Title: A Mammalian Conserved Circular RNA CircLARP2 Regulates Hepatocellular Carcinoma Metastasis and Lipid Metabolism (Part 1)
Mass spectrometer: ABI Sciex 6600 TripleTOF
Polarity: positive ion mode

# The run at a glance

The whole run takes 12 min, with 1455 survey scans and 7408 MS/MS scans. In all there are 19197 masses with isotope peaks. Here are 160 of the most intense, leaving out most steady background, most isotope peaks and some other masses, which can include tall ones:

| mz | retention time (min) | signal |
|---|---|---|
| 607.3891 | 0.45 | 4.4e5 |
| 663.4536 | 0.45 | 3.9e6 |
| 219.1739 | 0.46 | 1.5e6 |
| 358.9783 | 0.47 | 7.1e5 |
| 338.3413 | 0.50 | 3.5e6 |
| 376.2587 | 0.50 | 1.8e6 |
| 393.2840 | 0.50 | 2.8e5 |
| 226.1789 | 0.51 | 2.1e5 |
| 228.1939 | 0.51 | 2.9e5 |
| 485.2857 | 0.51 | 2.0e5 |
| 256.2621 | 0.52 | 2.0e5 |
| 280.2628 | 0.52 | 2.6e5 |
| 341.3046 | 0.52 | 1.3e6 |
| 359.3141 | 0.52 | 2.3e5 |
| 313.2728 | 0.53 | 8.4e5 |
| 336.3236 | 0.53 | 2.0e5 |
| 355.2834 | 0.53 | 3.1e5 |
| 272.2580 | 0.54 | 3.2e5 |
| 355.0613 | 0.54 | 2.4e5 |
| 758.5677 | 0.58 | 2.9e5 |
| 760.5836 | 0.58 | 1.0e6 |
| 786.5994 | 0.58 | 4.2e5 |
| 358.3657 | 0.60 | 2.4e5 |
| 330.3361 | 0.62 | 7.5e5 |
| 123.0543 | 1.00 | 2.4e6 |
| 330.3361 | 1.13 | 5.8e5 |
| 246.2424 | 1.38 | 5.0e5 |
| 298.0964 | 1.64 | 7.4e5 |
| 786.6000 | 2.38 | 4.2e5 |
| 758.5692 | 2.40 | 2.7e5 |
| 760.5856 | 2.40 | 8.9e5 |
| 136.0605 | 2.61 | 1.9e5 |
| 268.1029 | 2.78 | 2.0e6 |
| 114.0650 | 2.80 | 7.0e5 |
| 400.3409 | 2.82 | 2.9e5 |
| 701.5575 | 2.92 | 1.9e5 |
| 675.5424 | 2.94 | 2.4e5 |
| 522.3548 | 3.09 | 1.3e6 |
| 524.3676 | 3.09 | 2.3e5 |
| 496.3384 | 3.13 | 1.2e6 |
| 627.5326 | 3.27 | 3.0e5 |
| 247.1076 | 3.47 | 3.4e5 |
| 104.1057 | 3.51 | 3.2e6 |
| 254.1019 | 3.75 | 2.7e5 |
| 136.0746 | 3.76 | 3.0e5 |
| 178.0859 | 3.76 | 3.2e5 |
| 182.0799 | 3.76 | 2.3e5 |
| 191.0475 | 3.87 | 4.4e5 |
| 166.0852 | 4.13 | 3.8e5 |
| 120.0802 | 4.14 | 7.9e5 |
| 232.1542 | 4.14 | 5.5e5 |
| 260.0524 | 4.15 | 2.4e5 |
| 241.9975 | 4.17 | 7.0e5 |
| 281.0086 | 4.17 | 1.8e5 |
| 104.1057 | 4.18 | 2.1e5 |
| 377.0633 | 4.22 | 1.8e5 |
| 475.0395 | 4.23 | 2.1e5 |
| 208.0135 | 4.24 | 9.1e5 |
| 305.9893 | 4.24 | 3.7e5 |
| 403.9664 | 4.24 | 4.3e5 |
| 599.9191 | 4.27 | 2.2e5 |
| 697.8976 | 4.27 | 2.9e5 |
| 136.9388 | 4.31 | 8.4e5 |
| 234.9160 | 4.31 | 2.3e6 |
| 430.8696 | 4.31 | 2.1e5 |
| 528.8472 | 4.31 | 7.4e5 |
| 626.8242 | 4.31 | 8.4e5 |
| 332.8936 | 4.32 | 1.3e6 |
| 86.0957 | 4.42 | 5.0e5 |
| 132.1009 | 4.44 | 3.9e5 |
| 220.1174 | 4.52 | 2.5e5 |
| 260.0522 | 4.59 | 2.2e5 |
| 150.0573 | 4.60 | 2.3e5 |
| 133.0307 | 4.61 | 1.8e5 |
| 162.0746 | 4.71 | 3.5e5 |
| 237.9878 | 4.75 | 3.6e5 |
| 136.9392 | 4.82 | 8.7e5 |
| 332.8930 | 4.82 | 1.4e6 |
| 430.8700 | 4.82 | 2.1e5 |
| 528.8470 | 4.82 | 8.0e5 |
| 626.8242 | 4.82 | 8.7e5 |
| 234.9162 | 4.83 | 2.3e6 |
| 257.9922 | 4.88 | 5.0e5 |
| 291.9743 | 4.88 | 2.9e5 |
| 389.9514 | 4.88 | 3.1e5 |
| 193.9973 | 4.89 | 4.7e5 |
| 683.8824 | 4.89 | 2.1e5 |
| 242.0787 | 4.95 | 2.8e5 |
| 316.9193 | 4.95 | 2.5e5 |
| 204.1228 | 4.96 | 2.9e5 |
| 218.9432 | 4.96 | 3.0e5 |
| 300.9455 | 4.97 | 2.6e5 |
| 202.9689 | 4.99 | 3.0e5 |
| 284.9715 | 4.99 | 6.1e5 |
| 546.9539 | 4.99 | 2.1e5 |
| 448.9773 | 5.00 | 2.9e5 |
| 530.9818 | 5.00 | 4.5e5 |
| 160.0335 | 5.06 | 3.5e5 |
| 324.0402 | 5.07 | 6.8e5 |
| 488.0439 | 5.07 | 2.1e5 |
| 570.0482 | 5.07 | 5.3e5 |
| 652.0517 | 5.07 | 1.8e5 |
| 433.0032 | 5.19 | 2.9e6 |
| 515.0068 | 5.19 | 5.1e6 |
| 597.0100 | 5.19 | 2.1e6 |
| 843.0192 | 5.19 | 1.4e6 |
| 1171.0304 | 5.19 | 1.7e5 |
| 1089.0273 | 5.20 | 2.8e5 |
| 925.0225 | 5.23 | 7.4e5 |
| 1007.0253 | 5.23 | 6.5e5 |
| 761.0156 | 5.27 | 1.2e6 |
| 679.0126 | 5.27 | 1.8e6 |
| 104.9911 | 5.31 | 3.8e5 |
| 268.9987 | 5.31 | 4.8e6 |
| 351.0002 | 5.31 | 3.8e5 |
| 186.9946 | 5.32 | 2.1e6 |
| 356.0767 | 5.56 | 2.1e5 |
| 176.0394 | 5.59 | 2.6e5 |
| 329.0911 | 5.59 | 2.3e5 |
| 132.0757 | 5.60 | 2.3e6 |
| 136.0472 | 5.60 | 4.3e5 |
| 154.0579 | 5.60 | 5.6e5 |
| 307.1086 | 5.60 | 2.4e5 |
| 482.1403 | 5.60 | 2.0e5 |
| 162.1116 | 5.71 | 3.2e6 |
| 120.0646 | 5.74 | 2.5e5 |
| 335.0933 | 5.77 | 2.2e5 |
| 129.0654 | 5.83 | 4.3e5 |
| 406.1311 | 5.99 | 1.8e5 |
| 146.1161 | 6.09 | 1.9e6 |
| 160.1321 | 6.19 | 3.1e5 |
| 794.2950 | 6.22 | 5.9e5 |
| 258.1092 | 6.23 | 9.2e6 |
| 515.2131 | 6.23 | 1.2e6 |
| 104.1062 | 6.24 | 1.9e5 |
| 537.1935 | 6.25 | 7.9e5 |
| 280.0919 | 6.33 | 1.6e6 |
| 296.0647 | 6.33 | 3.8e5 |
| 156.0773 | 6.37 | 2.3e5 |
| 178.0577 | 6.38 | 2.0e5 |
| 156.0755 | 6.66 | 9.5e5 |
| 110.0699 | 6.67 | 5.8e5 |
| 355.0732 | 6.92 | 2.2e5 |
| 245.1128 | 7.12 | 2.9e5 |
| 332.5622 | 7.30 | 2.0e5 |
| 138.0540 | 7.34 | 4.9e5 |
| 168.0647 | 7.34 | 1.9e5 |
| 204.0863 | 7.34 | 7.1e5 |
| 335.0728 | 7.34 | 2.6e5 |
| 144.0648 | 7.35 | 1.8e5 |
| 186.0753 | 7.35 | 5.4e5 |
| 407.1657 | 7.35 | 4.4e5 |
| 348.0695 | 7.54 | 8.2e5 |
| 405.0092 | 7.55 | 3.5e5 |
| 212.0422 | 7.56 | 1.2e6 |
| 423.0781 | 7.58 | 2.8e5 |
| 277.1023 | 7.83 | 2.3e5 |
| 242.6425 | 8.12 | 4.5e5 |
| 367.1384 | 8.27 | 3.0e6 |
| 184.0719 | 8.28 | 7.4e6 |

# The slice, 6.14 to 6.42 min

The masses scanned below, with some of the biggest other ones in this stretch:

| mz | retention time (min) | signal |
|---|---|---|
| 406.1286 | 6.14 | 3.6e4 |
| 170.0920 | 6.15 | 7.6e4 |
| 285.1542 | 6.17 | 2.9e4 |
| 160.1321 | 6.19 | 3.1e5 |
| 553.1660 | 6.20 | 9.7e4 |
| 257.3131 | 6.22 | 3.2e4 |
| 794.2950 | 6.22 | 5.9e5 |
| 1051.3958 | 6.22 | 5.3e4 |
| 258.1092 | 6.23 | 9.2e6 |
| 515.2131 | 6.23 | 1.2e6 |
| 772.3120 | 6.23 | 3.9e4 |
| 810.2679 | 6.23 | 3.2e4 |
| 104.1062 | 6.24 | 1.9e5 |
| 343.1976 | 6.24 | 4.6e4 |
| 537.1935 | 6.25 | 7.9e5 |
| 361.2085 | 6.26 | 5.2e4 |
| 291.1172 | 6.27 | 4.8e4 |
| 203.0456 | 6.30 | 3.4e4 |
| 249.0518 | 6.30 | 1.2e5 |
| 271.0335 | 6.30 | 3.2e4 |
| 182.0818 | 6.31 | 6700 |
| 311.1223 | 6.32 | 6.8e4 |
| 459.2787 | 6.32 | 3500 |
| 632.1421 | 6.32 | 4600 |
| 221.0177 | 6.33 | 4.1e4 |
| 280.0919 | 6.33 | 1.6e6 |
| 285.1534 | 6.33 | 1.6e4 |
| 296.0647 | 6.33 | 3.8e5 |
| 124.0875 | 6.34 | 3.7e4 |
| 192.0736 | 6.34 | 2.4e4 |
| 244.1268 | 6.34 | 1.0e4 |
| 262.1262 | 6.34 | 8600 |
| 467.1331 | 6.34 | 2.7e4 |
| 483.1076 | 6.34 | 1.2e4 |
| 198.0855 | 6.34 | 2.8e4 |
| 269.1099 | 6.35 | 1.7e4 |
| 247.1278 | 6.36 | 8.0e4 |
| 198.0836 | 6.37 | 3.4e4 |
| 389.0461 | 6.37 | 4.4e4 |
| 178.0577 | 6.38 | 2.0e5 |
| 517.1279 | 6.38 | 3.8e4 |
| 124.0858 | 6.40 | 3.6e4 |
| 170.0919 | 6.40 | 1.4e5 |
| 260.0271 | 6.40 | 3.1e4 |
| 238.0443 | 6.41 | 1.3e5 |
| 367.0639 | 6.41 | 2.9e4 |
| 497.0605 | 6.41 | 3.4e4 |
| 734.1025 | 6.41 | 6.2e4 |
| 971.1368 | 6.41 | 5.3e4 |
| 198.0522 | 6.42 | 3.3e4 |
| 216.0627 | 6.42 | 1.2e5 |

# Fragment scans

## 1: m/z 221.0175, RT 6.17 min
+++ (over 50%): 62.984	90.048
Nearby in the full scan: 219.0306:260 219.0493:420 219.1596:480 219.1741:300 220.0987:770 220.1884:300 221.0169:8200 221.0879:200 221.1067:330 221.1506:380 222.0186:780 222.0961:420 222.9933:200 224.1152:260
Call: Composition C5H11NaO6P+; not identified further. May be an in-source fragment.

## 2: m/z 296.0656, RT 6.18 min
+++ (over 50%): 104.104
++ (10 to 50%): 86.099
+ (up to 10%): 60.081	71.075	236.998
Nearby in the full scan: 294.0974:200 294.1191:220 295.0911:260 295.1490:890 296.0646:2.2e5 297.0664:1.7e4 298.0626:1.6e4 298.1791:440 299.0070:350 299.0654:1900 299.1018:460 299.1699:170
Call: Composition C8H20KNO6P+; not identified further. Another ion of the same compound would help confirm this. Some main peaks are unassigned, so the spectrum may be mixed.

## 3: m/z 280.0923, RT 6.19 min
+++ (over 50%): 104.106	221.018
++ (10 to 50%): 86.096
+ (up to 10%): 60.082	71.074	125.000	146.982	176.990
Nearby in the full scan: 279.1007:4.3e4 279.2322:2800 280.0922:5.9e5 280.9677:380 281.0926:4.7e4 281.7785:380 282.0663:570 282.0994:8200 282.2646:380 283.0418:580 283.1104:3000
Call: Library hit: Glycero-3-phosphocholine; C8H20NO6P; [M+Na]+; C[N+](C)(C)CCOP(=O)([O-])OCC(O)CO. (Lipids and lipid-like molecules / Glycerophospholipids).
Assigned peaks:
- 221.018: C5H11NaO6P+ (piece *CCOP(=O)([O-])OCC(O)CO)
- 176.990: C3H7NaO5P+ (loss of C5H13NO)
- 146.982: C2H5NaO4P+ (loss of C6H15NO2)
- 104.106: C5H14NO+ choline
- 86.096: C5H12N+ (loss of C3H8NaO6P)
- 60.082: C3H10N+ protonated trimethylamine

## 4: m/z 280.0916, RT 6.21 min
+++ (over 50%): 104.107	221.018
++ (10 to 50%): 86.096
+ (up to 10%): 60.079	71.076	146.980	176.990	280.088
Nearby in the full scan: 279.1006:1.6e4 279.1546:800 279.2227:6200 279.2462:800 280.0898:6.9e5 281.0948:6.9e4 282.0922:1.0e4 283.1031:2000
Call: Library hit: Glycero-3-phosphocholine; C8H20NO6P; [M+Na]+; C[N+](C)(C)CCOP(=O)([O-])OCC(O)CO. Belongs to Lipids and lipid-like molecules > Glycerophospholipids.
Assigned peaks:
- 221.018: C5H11NaO6P+ (piece *CCOP(=O)([O-])OCC(O)CO)
- 176.990: C3H7NaO5P+ (loss of C5H13NO)
- 104.107: C5H14NO+ choline
- 86.096: C5H12N+ (loss of C3H8NaO6P)

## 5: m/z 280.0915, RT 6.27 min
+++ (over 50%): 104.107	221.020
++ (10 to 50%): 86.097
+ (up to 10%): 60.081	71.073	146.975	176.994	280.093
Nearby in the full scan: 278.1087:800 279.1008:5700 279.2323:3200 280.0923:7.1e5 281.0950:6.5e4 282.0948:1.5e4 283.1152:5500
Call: C8H20NO6P, seen as [M+Na]+. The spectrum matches Glycero-3-phosphocholine, C(O)C(O)COP(=O)([O-])OCC[N+](C)(C)C (MSI level 2). Belongs to Glycerophospholipids.
Assigned peaks:
- 280.093: C8H20NNaO6P+ precursor
- 221.020: C5H11NaO6P+ (piece *CCOP(=O)([O-])OCC(O)CO)
- 104.107: C5H14NO+ choline
- 86.097: C5H12N+ (loss of C3H8NaO6P)
- 60.081: C3H10N+ protonated trimethylamine

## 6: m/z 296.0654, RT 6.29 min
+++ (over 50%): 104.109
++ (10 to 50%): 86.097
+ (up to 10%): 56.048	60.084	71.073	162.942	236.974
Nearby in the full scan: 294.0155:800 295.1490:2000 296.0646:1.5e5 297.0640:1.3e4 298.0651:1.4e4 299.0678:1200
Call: Appears at about the same time as scan 3, and together they fit one molecule, C8H20NO6P, as [M+Na]+ there and [M+K]+ here. The ion is then C8H20KNO6P+.

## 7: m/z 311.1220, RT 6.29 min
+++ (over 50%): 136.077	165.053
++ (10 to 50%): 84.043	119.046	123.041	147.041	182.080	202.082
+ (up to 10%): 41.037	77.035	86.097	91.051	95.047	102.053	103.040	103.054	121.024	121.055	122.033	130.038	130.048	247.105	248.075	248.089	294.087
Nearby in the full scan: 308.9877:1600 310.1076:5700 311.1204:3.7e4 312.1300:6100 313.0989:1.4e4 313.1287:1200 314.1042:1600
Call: [M+H]+, C14H18N2O6, NC(CCC(O)=NC(Cc1ccc(O)cc1)C(=O)O)C(=O)O, Glutamyltyrosine [level 2]. Class: Carboxylic acids and derivatives.
Assigned peaks:
- 182.080: C9H12NO3+ (loss of C5H7NO3)
- 165.053: C9H9O3+ (piece *C(Cc1ccc(O)cc1)C(=O)O)
- 123.041: C2H7N2O4+ (loss of C12H12O2)
- 119.046: C3H7N2O3+ (loss of C11H12O3)
- 91.051: C2H7N2O2+
- 84.043: C4H6NO+

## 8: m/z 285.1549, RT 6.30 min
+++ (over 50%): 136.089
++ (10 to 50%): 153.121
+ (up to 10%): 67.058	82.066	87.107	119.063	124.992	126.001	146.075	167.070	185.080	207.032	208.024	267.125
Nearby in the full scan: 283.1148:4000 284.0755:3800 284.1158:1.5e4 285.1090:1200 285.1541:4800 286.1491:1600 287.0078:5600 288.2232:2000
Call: [M+CH3CN+H]+ of C10H17N3O4; a weak lead is Pro-Gln, NC(=O)CCC(NC(=O)C1CCCN1)C(=O)O or something close to it. Another ion of the same compound would help confirm this.
Assigned peaks:
- 167.070: C9H11O3+ (loss of C3H10N4O)
- 82.066: C5H8N+

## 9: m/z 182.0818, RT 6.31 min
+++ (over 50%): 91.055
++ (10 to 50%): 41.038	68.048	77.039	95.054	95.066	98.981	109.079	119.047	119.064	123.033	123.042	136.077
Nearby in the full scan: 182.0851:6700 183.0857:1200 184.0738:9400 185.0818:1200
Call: Composition C9H12NO3+; not identified further. A better scan would help confirm this.

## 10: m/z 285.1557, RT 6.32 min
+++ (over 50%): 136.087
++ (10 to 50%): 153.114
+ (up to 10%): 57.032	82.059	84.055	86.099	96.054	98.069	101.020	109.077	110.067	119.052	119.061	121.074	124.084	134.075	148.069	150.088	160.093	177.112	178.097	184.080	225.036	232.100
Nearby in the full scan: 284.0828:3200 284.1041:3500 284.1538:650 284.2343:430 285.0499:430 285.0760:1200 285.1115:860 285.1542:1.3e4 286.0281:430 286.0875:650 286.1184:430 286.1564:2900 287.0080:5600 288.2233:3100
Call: Composition C12H21N4O4+; not identified further. Another ion of the same compound would help confirm this.
Assigned peaks:
- 136.087: C7H10N3+ (loss of C5H11NO4)

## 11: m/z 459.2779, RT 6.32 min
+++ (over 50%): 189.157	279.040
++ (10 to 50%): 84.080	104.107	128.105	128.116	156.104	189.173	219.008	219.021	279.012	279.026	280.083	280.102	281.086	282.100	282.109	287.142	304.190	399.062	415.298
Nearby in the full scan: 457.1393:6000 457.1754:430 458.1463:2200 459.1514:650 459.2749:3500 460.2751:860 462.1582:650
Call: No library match. No confident formula. Small ions: 104.107 C5H14NO+, 84.080 C5H10N+. Possible markers: 104.107 (choline), 84.080 (lysine or pipecolate immonium).

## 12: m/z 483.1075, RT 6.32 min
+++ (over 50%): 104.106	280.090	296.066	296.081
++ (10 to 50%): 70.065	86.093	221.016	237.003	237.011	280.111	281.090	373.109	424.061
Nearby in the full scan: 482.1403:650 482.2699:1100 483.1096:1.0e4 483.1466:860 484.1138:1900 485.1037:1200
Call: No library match. No confident formula. Small ions: 104.106 C5H14NO+, 70.065 C4H8N+. Possible markers: 104.106 (choline), 70.065 (proline immonium).

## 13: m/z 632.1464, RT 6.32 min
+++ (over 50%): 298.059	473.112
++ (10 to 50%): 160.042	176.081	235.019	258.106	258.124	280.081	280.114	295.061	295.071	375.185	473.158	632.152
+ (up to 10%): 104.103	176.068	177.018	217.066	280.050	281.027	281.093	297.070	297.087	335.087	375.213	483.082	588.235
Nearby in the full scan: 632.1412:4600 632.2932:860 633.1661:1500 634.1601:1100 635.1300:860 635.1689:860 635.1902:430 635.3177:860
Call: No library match. No confident formula.

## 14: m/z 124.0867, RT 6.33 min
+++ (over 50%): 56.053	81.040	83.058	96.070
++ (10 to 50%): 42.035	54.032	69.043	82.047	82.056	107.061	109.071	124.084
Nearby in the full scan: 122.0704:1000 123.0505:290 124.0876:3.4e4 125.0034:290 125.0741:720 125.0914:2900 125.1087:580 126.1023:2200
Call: Composition C6H10N3+; not identified further. May be an in-source fragment. Some main peaks are unassigned, so the spectrum may be mixed.

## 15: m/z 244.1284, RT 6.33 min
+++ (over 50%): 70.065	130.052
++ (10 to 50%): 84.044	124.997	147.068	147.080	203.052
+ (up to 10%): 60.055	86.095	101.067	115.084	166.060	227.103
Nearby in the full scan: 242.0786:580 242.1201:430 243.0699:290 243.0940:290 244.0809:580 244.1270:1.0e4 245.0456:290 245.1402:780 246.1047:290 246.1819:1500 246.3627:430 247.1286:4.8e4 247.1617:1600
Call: [M+H]+ of C10H17N3O4; probably Pro-Gln, NC(=O)CCC(NC(=O)C1CCCN1)C(=O)O or a near isomer. Likely class: Carboxylic acids and derivatives.
Assigned peaks:
- 227.103: C10H15N2O4+ (loss of NH3)
- 166.060: C7H8N3O2+
- 124.997: C4HN2O3+
- 84.044: C4H6NO+ (loss of C6H12N2O3)
- 70.065: C4H8N+ (loss of C6H10N2O4)

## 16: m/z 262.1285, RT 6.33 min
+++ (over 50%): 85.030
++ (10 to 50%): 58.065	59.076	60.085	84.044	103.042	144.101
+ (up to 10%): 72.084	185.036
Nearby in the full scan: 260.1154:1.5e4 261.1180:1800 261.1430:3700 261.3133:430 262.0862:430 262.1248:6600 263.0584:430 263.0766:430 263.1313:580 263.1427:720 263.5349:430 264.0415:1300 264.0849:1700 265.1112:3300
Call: Composition C11H20NO6+; not identified further. A better scan would help confirm this. Some main peaks are unassigned, so the spectrum may be mixed.

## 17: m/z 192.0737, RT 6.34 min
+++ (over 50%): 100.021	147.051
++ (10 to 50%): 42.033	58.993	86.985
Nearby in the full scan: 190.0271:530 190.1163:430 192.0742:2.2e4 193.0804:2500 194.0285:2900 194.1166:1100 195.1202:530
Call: Composition C7H11N3NaO2+; not identified further. Another ion of the same compound would help confirm this. Some main peaks are unassigned, so the spectrum may be mixed.

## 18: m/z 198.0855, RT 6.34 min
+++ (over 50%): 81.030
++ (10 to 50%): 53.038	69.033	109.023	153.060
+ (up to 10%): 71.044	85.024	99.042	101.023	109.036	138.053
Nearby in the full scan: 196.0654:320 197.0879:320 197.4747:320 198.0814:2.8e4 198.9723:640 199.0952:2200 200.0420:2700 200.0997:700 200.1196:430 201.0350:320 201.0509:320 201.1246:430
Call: Tentative composition C6H13N3NaO3+. Another ion of the same compound would help confirm this.
Assigned peaks:
- 138.053: C5H9NNaO2+ (loss of CH4N2O)
- 109.036: C3H6N2NaO+ (loss of C3H7NO2)
- 101.023: C4H5O3+ (loss of C2H8N3Na)
- 99.042: C3H8NaO2+ (loss of C3H5N3O)
- 69.033: C4H5O+ (loss of C2H8N3NaO2)
- 53.038: C4H5+ (loss of C2H8N3NaO3)

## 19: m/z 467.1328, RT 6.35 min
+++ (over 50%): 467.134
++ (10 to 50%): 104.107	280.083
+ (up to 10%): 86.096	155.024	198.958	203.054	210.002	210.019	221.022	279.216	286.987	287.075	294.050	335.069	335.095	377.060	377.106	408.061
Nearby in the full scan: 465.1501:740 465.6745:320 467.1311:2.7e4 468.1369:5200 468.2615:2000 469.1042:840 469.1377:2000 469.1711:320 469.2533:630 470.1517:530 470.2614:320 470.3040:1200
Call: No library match. No confident formula. Small ions: 104.107 C5H14NO+, 86.096 C5H12N+. Possible markers: 104.107 (choline).

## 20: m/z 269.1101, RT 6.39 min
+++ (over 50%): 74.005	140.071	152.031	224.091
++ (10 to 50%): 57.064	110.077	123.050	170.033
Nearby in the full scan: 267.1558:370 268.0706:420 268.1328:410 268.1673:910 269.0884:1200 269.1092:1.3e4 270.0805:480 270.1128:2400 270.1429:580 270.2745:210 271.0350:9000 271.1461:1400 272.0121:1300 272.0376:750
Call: Composition C10H18N2NaO5+; not identified further. Likely class: Carboxylic acids and derivatives. Another ion of the same compound would help confirm this.
Assigned peaks:
- 224.091: C9H15NNaO4+ (loss of CH3NO)
- 152.031: C5H7NNaO3+ (loss of C5H11NO2)
- 140.071: C7H10NO2+ (loss of C3H8NNaO3)

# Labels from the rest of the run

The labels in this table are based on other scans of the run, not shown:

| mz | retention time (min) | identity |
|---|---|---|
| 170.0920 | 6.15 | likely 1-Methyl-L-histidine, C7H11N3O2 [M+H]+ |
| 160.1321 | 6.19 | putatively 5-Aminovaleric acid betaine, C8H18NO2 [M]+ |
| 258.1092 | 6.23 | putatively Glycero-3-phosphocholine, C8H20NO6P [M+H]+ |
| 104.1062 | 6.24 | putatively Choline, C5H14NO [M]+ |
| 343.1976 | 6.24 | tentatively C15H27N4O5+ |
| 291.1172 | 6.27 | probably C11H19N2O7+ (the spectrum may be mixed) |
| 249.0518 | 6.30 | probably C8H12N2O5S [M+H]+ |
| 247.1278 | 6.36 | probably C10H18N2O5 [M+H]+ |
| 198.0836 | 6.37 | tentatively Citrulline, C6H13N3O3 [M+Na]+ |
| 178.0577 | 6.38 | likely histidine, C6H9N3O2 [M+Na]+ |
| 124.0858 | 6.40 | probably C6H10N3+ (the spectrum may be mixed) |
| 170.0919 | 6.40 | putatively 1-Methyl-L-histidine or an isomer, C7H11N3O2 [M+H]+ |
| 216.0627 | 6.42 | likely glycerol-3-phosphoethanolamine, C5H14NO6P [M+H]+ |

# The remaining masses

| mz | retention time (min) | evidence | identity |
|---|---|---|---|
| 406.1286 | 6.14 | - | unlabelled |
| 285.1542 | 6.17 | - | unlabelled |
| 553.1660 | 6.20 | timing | probably [2M+K]+ of the molecule that gives 258.1092 (putatively Glycero-3-phosphocholine) |
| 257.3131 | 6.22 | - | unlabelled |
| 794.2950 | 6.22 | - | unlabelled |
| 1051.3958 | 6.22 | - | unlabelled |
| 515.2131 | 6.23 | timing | probably [2M+H]+ of the molecule that gives 258.1092 (putatively Glycero-3-phosphocholine) |
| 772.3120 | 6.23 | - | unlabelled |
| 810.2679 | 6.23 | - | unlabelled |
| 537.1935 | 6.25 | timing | probably [2M+Na]+ of the molecule that gives 258.1092 (putatively Glycero-3-phosphocholine) |
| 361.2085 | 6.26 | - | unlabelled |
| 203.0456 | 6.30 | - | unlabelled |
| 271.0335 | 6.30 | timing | probably [M+Na]+ of the molecule that gives 249.0518 (C8H12N2O5S) |
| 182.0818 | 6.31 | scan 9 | probably C9H12NO3+ |
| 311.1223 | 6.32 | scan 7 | putatively Glutamyltyrosine, C14H18N2O6 [M+H]+ |
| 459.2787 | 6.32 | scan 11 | unlabelled |
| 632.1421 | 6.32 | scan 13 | unlabelled |
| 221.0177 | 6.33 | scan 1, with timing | C5H11NaO6P+, probably an in-source fragment of the molecule that gives 280.0919 (putatively Glycero-3-phosphocholine) |
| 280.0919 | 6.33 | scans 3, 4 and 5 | putatively Glycero-3-phosphocholine, C8H20NO6P [M+Na]+ |
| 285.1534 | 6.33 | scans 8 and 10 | tentatively Pro-Gln or an isomer, C10H17N3O4 [M+CH3CN+H]+ |
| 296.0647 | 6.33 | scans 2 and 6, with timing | probably [M+K]+ of the molecule that gives 280.0919 (putatively Glycero-3-phosphocholine) |
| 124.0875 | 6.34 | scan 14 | probably C6H10N3+ (the spectrum may be mixed) |
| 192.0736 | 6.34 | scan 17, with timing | probably [M+Na]+ of the molecule that gives 170.0919 (putatively 1-Methyl-L-histidine or an isomer) |
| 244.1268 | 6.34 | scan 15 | likely Pro-Gln or an isomer, C10H17N3O4 [M+H]+ |
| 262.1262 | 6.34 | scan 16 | probably C11H20NO6+ (the spectrum may be mixed) |
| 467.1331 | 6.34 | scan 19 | unlabelled |
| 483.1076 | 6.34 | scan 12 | unlabelled |
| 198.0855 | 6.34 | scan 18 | tentatively C6H13N3NaO3+ |
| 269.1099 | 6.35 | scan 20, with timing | probably [M+Na]+ of the molecule that gives 247.1278 (C10H18N2O5) |
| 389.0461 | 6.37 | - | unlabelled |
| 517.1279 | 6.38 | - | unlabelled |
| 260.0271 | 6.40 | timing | probably [M+2Na-H]+ of the molecule that gives 216.0627 (likely glycerol-3-phosphoethanolamine) |
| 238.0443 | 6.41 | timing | probably [M+Na]+ of the molecule that gives 216.0627 (likely glycerol-3-phosphoethanolamine) |
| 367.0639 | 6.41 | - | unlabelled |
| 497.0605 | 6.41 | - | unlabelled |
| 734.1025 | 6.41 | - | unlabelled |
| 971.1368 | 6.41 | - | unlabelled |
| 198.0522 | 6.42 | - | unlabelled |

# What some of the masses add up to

- At 6.23 min, 4 masses probably come from one molecule, putatively Glycero-3-phosphocholine (C8H20NO6P): 258.1092 [M+H]+, 515.2131 [2M+H]+, 537.1935 [2M+Na]+ and 553.1660 [2M+K]+.
- At 6.30 min, 2 masses probably come from one molecule, C8H12N2O5S: 249.0518 [M+H]+ and 271.0335 [M+Na]+.
- At 6.33 min, 3 masses probably come from one molecule, putatively Glycero-3-phosphocholine (C8H20NO6P): 280.0919 [M+Na]+, 296.0647 [M+K]+ and 221.0177 fragment.
- At 6.36 min, 2 masses probably come from one molecule, C10H18N2O5: 247.1278 [M+H]+ and 269.1099 [M+Na]+.
- At 6.40 min, 2 masses probably come from one molecule, putatively 1-Methyl-L-histidine or an isomer (C7H11N3O2): 170.0919 [M+H]+ and 192.0736 [M+Na]+.
- At 6.42 min, 3 masses probably come from one molecule, likely glycerol-3-phosphoethanolamine (C5H14NO6P): 216.0627 [M+H]+, 238.0443 [M+Na]+ and 260.0271 [M+2Na-H]+.